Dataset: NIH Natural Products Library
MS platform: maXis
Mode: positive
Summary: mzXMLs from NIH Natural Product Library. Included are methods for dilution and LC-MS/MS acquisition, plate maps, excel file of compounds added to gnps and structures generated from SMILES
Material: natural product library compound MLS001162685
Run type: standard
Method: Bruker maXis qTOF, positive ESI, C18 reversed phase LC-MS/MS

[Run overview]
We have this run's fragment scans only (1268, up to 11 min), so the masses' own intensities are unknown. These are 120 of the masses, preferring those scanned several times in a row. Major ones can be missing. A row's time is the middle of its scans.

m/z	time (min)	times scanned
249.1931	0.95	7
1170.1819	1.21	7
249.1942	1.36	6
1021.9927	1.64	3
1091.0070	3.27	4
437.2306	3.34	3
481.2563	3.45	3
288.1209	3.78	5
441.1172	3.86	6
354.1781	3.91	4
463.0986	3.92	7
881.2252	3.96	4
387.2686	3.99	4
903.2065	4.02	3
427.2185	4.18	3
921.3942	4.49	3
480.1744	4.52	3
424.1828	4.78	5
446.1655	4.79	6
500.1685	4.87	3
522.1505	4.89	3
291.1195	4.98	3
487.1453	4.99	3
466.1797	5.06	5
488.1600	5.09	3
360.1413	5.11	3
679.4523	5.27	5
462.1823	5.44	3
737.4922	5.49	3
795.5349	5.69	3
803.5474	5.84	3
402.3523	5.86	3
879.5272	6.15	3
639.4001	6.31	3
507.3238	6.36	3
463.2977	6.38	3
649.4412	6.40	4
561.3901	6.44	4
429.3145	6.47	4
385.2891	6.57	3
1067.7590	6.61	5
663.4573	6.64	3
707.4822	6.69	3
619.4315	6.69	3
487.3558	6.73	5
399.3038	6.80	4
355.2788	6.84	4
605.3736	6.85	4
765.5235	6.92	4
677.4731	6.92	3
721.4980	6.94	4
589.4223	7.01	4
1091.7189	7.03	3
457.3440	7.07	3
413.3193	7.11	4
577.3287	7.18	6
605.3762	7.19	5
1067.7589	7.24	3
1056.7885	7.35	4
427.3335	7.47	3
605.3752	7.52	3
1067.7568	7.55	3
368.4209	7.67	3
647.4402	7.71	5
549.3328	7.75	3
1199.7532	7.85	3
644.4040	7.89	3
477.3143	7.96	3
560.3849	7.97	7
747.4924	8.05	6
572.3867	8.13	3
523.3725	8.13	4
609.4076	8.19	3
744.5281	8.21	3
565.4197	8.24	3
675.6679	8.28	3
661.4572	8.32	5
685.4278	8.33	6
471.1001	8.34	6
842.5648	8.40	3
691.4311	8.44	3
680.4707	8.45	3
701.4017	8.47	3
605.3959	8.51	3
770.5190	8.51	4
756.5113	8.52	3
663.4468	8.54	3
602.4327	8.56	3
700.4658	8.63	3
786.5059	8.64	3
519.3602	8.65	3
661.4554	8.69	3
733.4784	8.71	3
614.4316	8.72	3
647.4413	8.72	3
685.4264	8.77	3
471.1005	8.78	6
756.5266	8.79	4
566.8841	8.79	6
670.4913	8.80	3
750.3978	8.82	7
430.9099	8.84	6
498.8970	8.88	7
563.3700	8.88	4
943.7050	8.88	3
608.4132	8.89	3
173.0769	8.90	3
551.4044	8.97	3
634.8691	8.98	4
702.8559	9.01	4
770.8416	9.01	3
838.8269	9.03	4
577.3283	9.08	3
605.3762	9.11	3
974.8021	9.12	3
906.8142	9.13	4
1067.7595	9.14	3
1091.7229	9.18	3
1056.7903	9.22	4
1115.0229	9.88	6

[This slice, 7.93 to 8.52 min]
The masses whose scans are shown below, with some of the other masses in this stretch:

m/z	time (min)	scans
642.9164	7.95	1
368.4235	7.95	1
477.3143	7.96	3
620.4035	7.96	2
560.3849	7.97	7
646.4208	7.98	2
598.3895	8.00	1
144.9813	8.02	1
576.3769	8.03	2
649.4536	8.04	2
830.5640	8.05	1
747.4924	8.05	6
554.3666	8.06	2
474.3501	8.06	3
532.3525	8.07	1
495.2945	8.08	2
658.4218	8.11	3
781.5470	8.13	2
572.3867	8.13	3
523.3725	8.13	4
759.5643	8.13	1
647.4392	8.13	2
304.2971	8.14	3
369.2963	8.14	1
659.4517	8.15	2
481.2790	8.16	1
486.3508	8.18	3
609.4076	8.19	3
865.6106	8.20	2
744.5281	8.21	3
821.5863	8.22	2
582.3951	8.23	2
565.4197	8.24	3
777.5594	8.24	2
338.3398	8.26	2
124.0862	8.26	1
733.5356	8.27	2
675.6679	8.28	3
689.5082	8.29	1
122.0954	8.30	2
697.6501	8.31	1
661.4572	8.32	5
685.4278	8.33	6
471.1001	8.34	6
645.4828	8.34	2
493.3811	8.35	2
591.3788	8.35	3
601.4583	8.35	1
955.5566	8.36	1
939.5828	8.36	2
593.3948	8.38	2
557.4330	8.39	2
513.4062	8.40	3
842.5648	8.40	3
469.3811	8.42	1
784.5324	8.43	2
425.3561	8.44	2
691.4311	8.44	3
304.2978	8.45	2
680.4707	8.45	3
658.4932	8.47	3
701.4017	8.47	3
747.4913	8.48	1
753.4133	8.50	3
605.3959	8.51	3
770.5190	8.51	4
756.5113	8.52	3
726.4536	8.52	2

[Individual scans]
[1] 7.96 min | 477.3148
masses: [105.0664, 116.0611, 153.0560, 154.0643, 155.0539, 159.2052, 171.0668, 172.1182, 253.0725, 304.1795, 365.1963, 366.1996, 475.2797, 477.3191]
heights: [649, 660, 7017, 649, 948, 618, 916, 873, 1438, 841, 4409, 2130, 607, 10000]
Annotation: Likely formula C26H46O6 ([M+Na]+, ion C26H46NaO6+). A better scan would help confirm this. Estimated probability 0.84.
Peak assignments: 477.3191: C26H46NaO6+ (precursor); 365.1963: C18H30NaO6+; 171.0668: C8H11O4+; 155.0539: C4H11O6+; 153.0560: C8H9O3+

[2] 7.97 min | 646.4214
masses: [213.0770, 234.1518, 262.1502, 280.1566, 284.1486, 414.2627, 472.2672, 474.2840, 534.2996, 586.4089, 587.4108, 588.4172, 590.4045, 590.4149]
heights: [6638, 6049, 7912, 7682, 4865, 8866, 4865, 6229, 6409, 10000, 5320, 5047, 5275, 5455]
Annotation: Candidate ion formulas, none certain: C37H61NO6P+ 0.09.

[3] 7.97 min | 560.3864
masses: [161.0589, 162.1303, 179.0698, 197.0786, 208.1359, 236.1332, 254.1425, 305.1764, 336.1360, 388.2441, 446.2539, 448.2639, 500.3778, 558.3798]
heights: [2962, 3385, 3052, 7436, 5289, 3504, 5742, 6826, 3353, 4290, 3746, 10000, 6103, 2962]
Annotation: Ion formula probably C31H55NNaO6+. A better scan would help confirm this. Estimated probability 0.71.
Peak assignments: 448.2639: C23H39NNaO6+; 446.2539: C23H37NNaO6+; 388.2441: C21H35NNaO4+; 208.1359: C12H18NO2+; 197.0786: C8H14NaO4+

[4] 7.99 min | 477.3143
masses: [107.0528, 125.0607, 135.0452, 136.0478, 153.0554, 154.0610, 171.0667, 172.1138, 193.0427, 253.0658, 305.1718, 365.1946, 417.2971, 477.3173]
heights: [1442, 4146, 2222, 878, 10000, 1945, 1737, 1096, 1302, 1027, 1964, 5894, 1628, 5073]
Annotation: Likely formula C26H46O6 ([M+Na]+, ion C26H46NaO6+). Estimated probability 0.86.
Ranked candidates for C26H46O6 [M+Na]+: CCCCC(CC)COC(=O)C1CCC(OC(C)=O)CC1C(=O)OCC(CC)CCCC (in silico) (6%); CCCCC(CC)COC(=O)C1CC(OC(C)=O)CC(C(=O)OCC(CC)CCCC)C1 (in silico) (4%); something else (90%)
Peak assignments: 477.3173: C26H46NaO6+ (precursor); 417.2971: C24H42NaO4+; 365.1946: C18H30NaO6+; 305.1718: C16H26NaO4+; 171.0667: C8H11O4+; 153.0554: C8H9O3+; 135.0452: C8H7O2+; 125.0607: C7H9O2+

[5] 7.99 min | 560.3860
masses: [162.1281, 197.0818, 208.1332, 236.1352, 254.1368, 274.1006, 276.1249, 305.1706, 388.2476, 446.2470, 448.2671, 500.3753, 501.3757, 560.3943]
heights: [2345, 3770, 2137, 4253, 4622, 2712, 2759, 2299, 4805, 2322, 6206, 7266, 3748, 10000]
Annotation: Ion formula probably C31H55NNaO6+. A better scan would help confirm this. Estimated probability 0.65.
Peak assignments: 560.3943: C31H55NNaO6+ (precursor); 448.2671: C23H39NNaO6+; 388.2476: C21H35NNaO4+; 305.1706: C16H26NaO4+; 276.1249: C15H18NO4+; 197.0818: C10H13O4+; 162.1281: C11H16N+

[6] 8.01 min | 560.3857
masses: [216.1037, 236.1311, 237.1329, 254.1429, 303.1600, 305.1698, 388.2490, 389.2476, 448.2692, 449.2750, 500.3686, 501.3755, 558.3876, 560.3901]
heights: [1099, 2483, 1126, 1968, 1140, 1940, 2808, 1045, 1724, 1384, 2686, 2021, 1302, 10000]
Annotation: Likely formula C31H55NO6 ([M+Na]+, ion C31H55NNaO6+). A better scan would help confirm this. Estimated probability 0.72.
Peak assignments: 500.3686: C29H51NNaO4+; 448.2692: C23H39NNaO6+; 388.2490: C21H35NNaO4+; 305.1698: C16H26NaO4+; 236.1311: C13H18NO3+; 216.1037: C13H14NO2+

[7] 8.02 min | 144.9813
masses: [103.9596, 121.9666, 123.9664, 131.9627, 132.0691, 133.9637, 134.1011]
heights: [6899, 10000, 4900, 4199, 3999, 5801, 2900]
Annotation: Reads as inorganic or metal-containing ion. Estimated probability 0.80.

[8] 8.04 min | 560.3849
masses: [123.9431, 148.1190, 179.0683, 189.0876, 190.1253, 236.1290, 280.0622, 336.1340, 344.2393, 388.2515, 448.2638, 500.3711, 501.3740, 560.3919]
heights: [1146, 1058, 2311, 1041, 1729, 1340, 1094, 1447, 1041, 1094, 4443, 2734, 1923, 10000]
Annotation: Ion formula probably C31H55NNaO6+. A better scan would help confirm this. Estimated probability 0.68.
Peak assignments: 560.3919: C31H55NNaO6+ (precursor); 500.3711: C29H51NNaO4+; 448.2638: C23H39NNaO6+; 388.2515: C21H35NNaO4+; 344.2393: C16H35NNaO5+; 190.1253: C12H16NO+; 189.0876: C10H14NaO2+; 179.0683: C8H12NaO3+

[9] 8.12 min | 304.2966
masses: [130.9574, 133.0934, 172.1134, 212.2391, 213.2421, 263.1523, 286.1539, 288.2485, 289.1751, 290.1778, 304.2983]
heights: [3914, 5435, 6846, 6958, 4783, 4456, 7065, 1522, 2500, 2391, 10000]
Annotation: Ion formula probably C21H38N+. A better scan would help confirm this. Some main peaks are unassigned, so the spectrum may be mixed.

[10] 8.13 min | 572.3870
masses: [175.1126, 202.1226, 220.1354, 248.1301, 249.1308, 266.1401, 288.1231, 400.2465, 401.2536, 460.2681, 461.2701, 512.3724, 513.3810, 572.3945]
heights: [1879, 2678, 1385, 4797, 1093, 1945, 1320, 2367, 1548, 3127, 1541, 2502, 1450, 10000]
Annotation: Precursor loses C2H4O2 to 512.3724. Candidate ion formulas, none certain: C29H54N3O8+ 0.08.

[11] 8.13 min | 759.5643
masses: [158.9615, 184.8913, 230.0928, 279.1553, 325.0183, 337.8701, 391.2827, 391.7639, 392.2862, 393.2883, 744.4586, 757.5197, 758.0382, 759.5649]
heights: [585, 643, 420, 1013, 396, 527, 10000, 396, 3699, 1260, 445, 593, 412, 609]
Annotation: Ion formula probably C44H80NaO8+. A better scan would help confirm this. Estimated probability 0.70.
Peak assignments: 279.1553: C14H24NaO4+

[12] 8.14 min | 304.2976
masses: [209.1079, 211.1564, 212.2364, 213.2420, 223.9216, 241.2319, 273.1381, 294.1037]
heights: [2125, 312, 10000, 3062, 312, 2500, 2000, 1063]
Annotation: [M]+ of C21H38N; a weak lead is Benzododecinium, CCCCCCCCCCCC[N+](C)(C)Cc1ccccc1 or something close to it.

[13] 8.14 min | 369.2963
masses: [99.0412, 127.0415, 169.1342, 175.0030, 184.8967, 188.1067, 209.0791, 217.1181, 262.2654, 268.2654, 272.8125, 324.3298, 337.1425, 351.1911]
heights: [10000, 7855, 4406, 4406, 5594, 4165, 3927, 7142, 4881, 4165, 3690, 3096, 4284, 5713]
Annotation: Ion formula probably C22H41O4+. A better scan would help confirm this. Some main peaks are unassigned, so the spectrum may be mixed.

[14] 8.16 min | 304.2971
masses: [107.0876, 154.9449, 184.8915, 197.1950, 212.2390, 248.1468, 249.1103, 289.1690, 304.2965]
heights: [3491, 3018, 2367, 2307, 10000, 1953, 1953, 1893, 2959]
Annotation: [M]+ of C21H38N; a weak lead is Benzododecinium, CCCCCCCCCCCC[N+](C)(C)Cc1ccccc1 or something close to it. Estimated probability 0.62.
Peak assignments: 212.2390: C14H30N+; 107.0876: C8H11+

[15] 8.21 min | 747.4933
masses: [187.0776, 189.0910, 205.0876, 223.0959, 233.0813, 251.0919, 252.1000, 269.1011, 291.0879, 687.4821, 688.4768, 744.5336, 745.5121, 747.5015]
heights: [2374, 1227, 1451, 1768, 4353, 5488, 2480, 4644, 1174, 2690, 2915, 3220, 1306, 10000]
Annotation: Candidate ion formulas, none certain: C43H72O8P+ 0.11.

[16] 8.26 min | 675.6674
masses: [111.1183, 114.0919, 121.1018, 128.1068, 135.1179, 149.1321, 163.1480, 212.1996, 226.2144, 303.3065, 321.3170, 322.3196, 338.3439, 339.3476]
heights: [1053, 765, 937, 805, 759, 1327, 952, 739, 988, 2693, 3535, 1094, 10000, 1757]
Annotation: Tentatively the lipid FA 22:1 amide (C22H43NO, [2M+H]+). This ion alone may not settle the call. Estimated probability 0.69.
Peak assignments: 338.3439: C22H44NO+; 321.3170: C22H41O+; 303.3065: C22H39+; 212.1996: C13H26NO+; 163.1480: C12H19+; 149.1321: C11H17+; 135.1179: C10H15+; 128.1068: C7H14NO+; 121.1018: C9H13+; 114.0919: C6H12NO+; 111.1183: C8H15+

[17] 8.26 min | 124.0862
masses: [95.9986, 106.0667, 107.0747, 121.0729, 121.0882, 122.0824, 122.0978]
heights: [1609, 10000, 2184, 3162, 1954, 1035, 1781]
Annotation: Ion formula probably C6H10N3+. A better scan would help confirm this. Some main peaks are unassigned, so the spectrum may be mixed.

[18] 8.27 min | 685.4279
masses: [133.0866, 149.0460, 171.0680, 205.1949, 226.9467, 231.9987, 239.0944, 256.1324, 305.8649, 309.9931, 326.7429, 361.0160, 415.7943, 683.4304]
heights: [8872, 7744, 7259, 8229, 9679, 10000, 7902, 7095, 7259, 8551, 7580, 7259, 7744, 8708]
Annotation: Ion formula probably C42H63NaO4P+. This ion alone may not settle the call.

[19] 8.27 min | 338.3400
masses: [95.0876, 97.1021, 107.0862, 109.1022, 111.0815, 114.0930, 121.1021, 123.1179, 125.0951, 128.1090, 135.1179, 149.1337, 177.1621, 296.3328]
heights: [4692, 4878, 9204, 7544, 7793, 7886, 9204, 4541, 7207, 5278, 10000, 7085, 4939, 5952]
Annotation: Comes out with scan 16, and the two masses fit one molecule, C22H43NO, as [2M+H]+ there and [M+H]+ here. Level 3: C22H43NO | [M+H]+ | FA 22:1 amide or isomer. Double-bond position and branching are not determined.
Peak assignments: 296.3328: C20H42N+; 149.1337: C11H17+; 135.1179: C10H15+; 128.1090: C7H14NO+; 125.0951: C8H13O+; 123.1179: C9H15+; 121.1021: C9H13+; 114.0930: C6H12NO+; 111.0815: C7H11O+; 109.1022: C8H13+; 107.0862: C8H11+; 97.1021: C7H13+; 95.0876: C7H11+

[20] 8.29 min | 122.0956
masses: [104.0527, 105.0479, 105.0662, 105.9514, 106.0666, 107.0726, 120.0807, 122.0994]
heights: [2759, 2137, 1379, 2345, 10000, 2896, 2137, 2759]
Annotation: Likely formula C8H11N ([M+H]+, ion C8H12N+).

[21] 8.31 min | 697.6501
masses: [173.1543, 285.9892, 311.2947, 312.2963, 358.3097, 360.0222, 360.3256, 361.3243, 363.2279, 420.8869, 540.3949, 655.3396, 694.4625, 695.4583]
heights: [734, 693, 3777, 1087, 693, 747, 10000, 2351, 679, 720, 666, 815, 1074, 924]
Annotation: Comes out with scan 16, and together they fit one molecule, C22H43NO, as [2M+H]+ there and [2M+Na]+ here. The ion is then C44H86N2NaO2+.
Peak assignments: 361.3243: C23H41N2O+; 311.2947: C20H39O2+; 173.1543: C10H21O2+

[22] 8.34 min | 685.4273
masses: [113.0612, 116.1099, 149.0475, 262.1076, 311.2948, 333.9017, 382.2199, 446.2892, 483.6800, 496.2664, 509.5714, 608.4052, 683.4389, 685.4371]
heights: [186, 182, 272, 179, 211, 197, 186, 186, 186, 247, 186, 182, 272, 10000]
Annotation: Ion formula probably C42H63NaO4P+. This ion alone may not settle the call.

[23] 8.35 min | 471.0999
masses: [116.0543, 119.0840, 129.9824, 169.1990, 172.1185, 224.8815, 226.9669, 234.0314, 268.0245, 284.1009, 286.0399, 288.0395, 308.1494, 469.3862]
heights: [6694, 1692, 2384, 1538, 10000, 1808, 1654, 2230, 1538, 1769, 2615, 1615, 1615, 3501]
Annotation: Precursor loses C8H13NO5 to 268.0245.

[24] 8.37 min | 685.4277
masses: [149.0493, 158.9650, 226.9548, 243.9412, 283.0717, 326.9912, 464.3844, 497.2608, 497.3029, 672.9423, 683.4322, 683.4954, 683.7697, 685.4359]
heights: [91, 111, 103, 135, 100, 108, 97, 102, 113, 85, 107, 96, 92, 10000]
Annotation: Ion formula probably C42H63NaO4P+. This ion alone may not settle the call.

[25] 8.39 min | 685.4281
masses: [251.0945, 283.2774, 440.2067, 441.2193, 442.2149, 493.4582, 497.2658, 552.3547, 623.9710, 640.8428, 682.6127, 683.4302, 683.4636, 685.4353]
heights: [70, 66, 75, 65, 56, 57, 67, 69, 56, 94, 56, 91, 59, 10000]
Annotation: Ion formula probably C42H63NaO4P+. This ion alone may not settle the call.

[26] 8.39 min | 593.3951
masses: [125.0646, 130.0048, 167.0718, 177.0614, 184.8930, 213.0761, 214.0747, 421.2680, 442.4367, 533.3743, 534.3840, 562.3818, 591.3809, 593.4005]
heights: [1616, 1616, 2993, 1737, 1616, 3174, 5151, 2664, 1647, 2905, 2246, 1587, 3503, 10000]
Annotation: Ion formula probably C32H58NaO8+. A better scan would help confirm this.

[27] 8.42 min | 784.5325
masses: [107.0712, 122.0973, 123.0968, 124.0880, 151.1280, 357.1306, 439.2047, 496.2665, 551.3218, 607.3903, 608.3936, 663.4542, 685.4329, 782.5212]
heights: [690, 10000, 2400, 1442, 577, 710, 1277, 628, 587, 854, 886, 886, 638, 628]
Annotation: By mass alone: 122.0973 C8H12N+.

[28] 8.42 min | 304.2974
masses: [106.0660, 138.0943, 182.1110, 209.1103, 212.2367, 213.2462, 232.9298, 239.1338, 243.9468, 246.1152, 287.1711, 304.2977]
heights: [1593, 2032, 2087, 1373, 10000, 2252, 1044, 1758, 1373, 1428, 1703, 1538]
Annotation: [M]+ of C21H38N; a weak lead is Benzododecinium, CCCCCCCCCCCC[N+](C)(C)Cc1ccccc1 or something close to it. Estimated probability 0.55.
Ranked candidates for C21H38N [M]+: Benzododecinium, CCCCCCCCCCCC[N+](C)(C)Cc1ccccc1 (33%); something else (67%)
Peak assignments: 304.2977: C21H38N+ (precursor); 212.2367: C14H30N+; 106.0660: C7H8N+

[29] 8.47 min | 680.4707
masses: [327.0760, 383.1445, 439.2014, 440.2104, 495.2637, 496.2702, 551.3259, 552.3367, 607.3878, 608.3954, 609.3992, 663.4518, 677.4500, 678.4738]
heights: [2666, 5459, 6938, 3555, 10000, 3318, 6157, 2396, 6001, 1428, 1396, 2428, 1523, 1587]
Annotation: Likely Tris(2,4-di-tert-butylphenyl)phosphate, CC(C)(C)c1ccc(OP(=O)(Oc2ccc(C(C)(C)C)cc2C(C)(C)C)Oc2ccc(C(C)(C)C)cc2C(C)(C)C)c(C(C)(C)C)c1 (C42H63O4P, [M+NH4]+). Estimated probability 0.81.
Ranked candidates for C42H63O4P [M+NH4]+: Tris(2,4-di-tert-butylphenyl)phosphate, CC(C)(C)c1ccc(OP(=O)(Oc2ccc(C(C)(C)C)cc2C(C)(C)C)Oc2ccc(C(C)(C)C)cc2C(C)(C)C)c(C(C)(C)C)c1 (81%); something else (19%)
Peak assignments: 663.4518: C42H64O4P+; 607.3878: C38H56O4P+; 551.3259: C34H48O4P+; 495.2637: C30H40O4P+; 439.2014: C26H32O4P+; 383.1445: C22H24O4P+; 327.0760: C18H16O4P+

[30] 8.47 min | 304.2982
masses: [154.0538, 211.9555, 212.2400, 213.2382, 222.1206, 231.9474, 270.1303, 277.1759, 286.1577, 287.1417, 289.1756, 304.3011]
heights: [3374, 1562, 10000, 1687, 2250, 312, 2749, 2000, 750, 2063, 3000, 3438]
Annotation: [M]+ of C21H38N; a weak lead is Benzododecinium, CCCCCCCCCCCC[N+](C)(C)Cc1ccccc1 or something close to it. Some main peaks are unassigned, so the spectrum may be mixed.

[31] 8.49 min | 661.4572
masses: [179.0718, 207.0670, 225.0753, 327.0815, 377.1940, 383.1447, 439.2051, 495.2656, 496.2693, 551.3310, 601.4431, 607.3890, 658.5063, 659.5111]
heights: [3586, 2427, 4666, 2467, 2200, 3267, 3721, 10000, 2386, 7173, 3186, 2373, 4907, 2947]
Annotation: Precursor loses C2H4O2 to 601.4431.

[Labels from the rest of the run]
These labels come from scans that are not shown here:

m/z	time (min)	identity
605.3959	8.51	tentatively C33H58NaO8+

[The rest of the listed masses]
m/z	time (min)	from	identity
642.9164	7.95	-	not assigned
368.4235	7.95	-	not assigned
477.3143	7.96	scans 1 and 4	probably C26H46O6 [M+Na]+
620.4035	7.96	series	probably a PEG-type polymer or detergent, in a series with steps of C2H4O
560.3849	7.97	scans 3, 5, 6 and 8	probably C31H55NO6 [M+Na]+
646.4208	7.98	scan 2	not assigned
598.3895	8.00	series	probably a PEG-type polymer or detergent, in a series with steps of C2H4O
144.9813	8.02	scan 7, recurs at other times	probably an inorganic or metal-containing ion (perhaps background, or a peak's tail)
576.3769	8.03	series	probably a PEG-type polymer or detergent, in a series with steps of C2H4O
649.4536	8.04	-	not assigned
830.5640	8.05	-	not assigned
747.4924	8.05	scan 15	not assigned
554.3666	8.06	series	probably a PEG-type polymer or detergent, in a series with steps of C2H4O
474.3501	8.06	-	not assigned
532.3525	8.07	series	probably a PEG-type polymer or detergent, in a series with steps of C2H4O
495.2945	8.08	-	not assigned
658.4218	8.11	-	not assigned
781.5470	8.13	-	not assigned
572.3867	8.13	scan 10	not assigned
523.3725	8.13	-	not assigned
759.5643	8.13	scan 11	tentatively C44H80NaO8+
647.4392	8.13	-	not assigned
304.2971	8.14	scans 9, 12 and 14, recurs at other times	tentatively Benzododecinium or an isomer, C21H38N [M]+, usually a lab contaminant (perhaps background, or a peak's tail)
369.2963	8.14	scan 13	tentatively C22H41O4+ (the spectrum may be mixed)
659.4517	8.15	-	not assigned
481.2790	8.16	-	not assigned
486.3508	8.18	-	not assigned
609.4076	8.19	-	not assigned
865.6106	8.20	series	probably a PEG-type polymer or detergent, in a series with steps of C2H4O
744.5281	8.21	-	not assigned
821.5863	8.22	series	probably a PEG-type polymer or detergent, in a series with steps of C2H4O
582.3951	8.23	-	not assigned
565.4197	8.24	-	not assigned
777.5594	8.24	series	probably a PEG-type polymer or detergent, in a series with steps of C2H4O
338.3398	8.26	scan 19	tentatively FA 22:1 amide or an isomer, C22H43NO [M+H]+, usually a lab contaminant
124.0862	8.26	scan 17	tentatively C6H10N3+ (the spectrum may be mixed)
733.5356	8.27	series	probably a PEG-type polymer or detergent, in a series with steps of C2H4O
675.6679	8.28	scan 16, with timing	probably [2M+H]+ of the molecule that gives 338.3398 (tentatively FA 22:1 amide or an isomer), usually a lab contaminant
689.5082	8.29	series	probably a PEG-type polymer or detergent, in a series with steps of C2H4O
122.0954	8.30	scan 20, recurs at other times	probably C8H11N [M+H]+ (perhaps background, or a peak's tail)
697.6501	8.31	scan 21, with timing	probably [2M+Na]+ of the molecule that gives 338.3398 (tentatively FA 22:1 amide or an isomer), usually a lab contaminant
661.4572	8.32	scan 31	not assigned
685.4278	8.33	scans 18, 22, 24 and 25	tentatively C42H63NaO4P+
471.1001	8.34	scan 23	not assigned
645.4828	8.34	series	probably a PEG-type polymer or detergent, in a series with steps of C2H4O
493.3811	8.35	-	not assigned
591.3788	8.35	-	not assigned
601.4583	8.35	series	probably a PEG-type polymer or detergent, in a series with steps of C2H4O
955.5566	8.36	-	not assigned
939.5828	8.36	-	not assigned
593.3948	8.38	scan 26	tentatively C32H58NaO8+
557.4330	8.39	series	probably a PEG-type polymer or detergent, in a series with steps of C2H4O
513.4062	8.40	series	probably a PEG-type polymer or detergent, in a series with steps of C2H4O
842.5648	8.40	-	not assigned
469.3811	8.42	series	probably a PEG-type polymer or detergent, in a series with steps of C2H4O
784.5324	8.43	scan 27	not assigned
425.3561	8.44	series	probably a PEG-type polymer or detergent, in a series with steps of C2H4O
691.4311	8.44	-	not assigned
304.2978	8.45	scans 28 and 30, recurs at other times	tentatively Benzododecinium or an isomer, C21H38N [M]+, usually a lab contaminant (perhaps background, or a peak's tail)
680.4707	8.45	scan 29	likely Tris(2,4-di-tert-butylphenyl)phosphate, C42H63O4P [M+NH4]+, usually a lab contaminant
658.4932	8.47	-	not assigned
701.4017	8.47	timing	probably [M+K]+ of the molecule that gives 680.4707 (likely Tris(2,4-di-tert-butylphenyl)phosphate), usually a lab contaminant
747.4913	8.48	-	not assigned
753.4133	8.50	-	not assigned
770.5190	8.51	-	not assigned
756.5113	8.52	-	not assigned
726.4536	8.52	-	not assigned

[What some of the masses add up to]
- At 8.26 min, 3 masses probably come from one molecule, tentatively FA 22:1 amide or an isomer (C22H43NO), usually a lab contaminant: 338.3398 [M+H]+, 675.6679 [2M+H]+ and 697.6501 [2M+Na]+.
- At 8.45 min, 2 masses probably come from one molecule, likely Tris(2,4-di-tert-butylphenyl)phosphate (C42H63O4P), usually a lab contaminant: 680.4707 [M+NH4]+ and 701.4017 [M+K]+.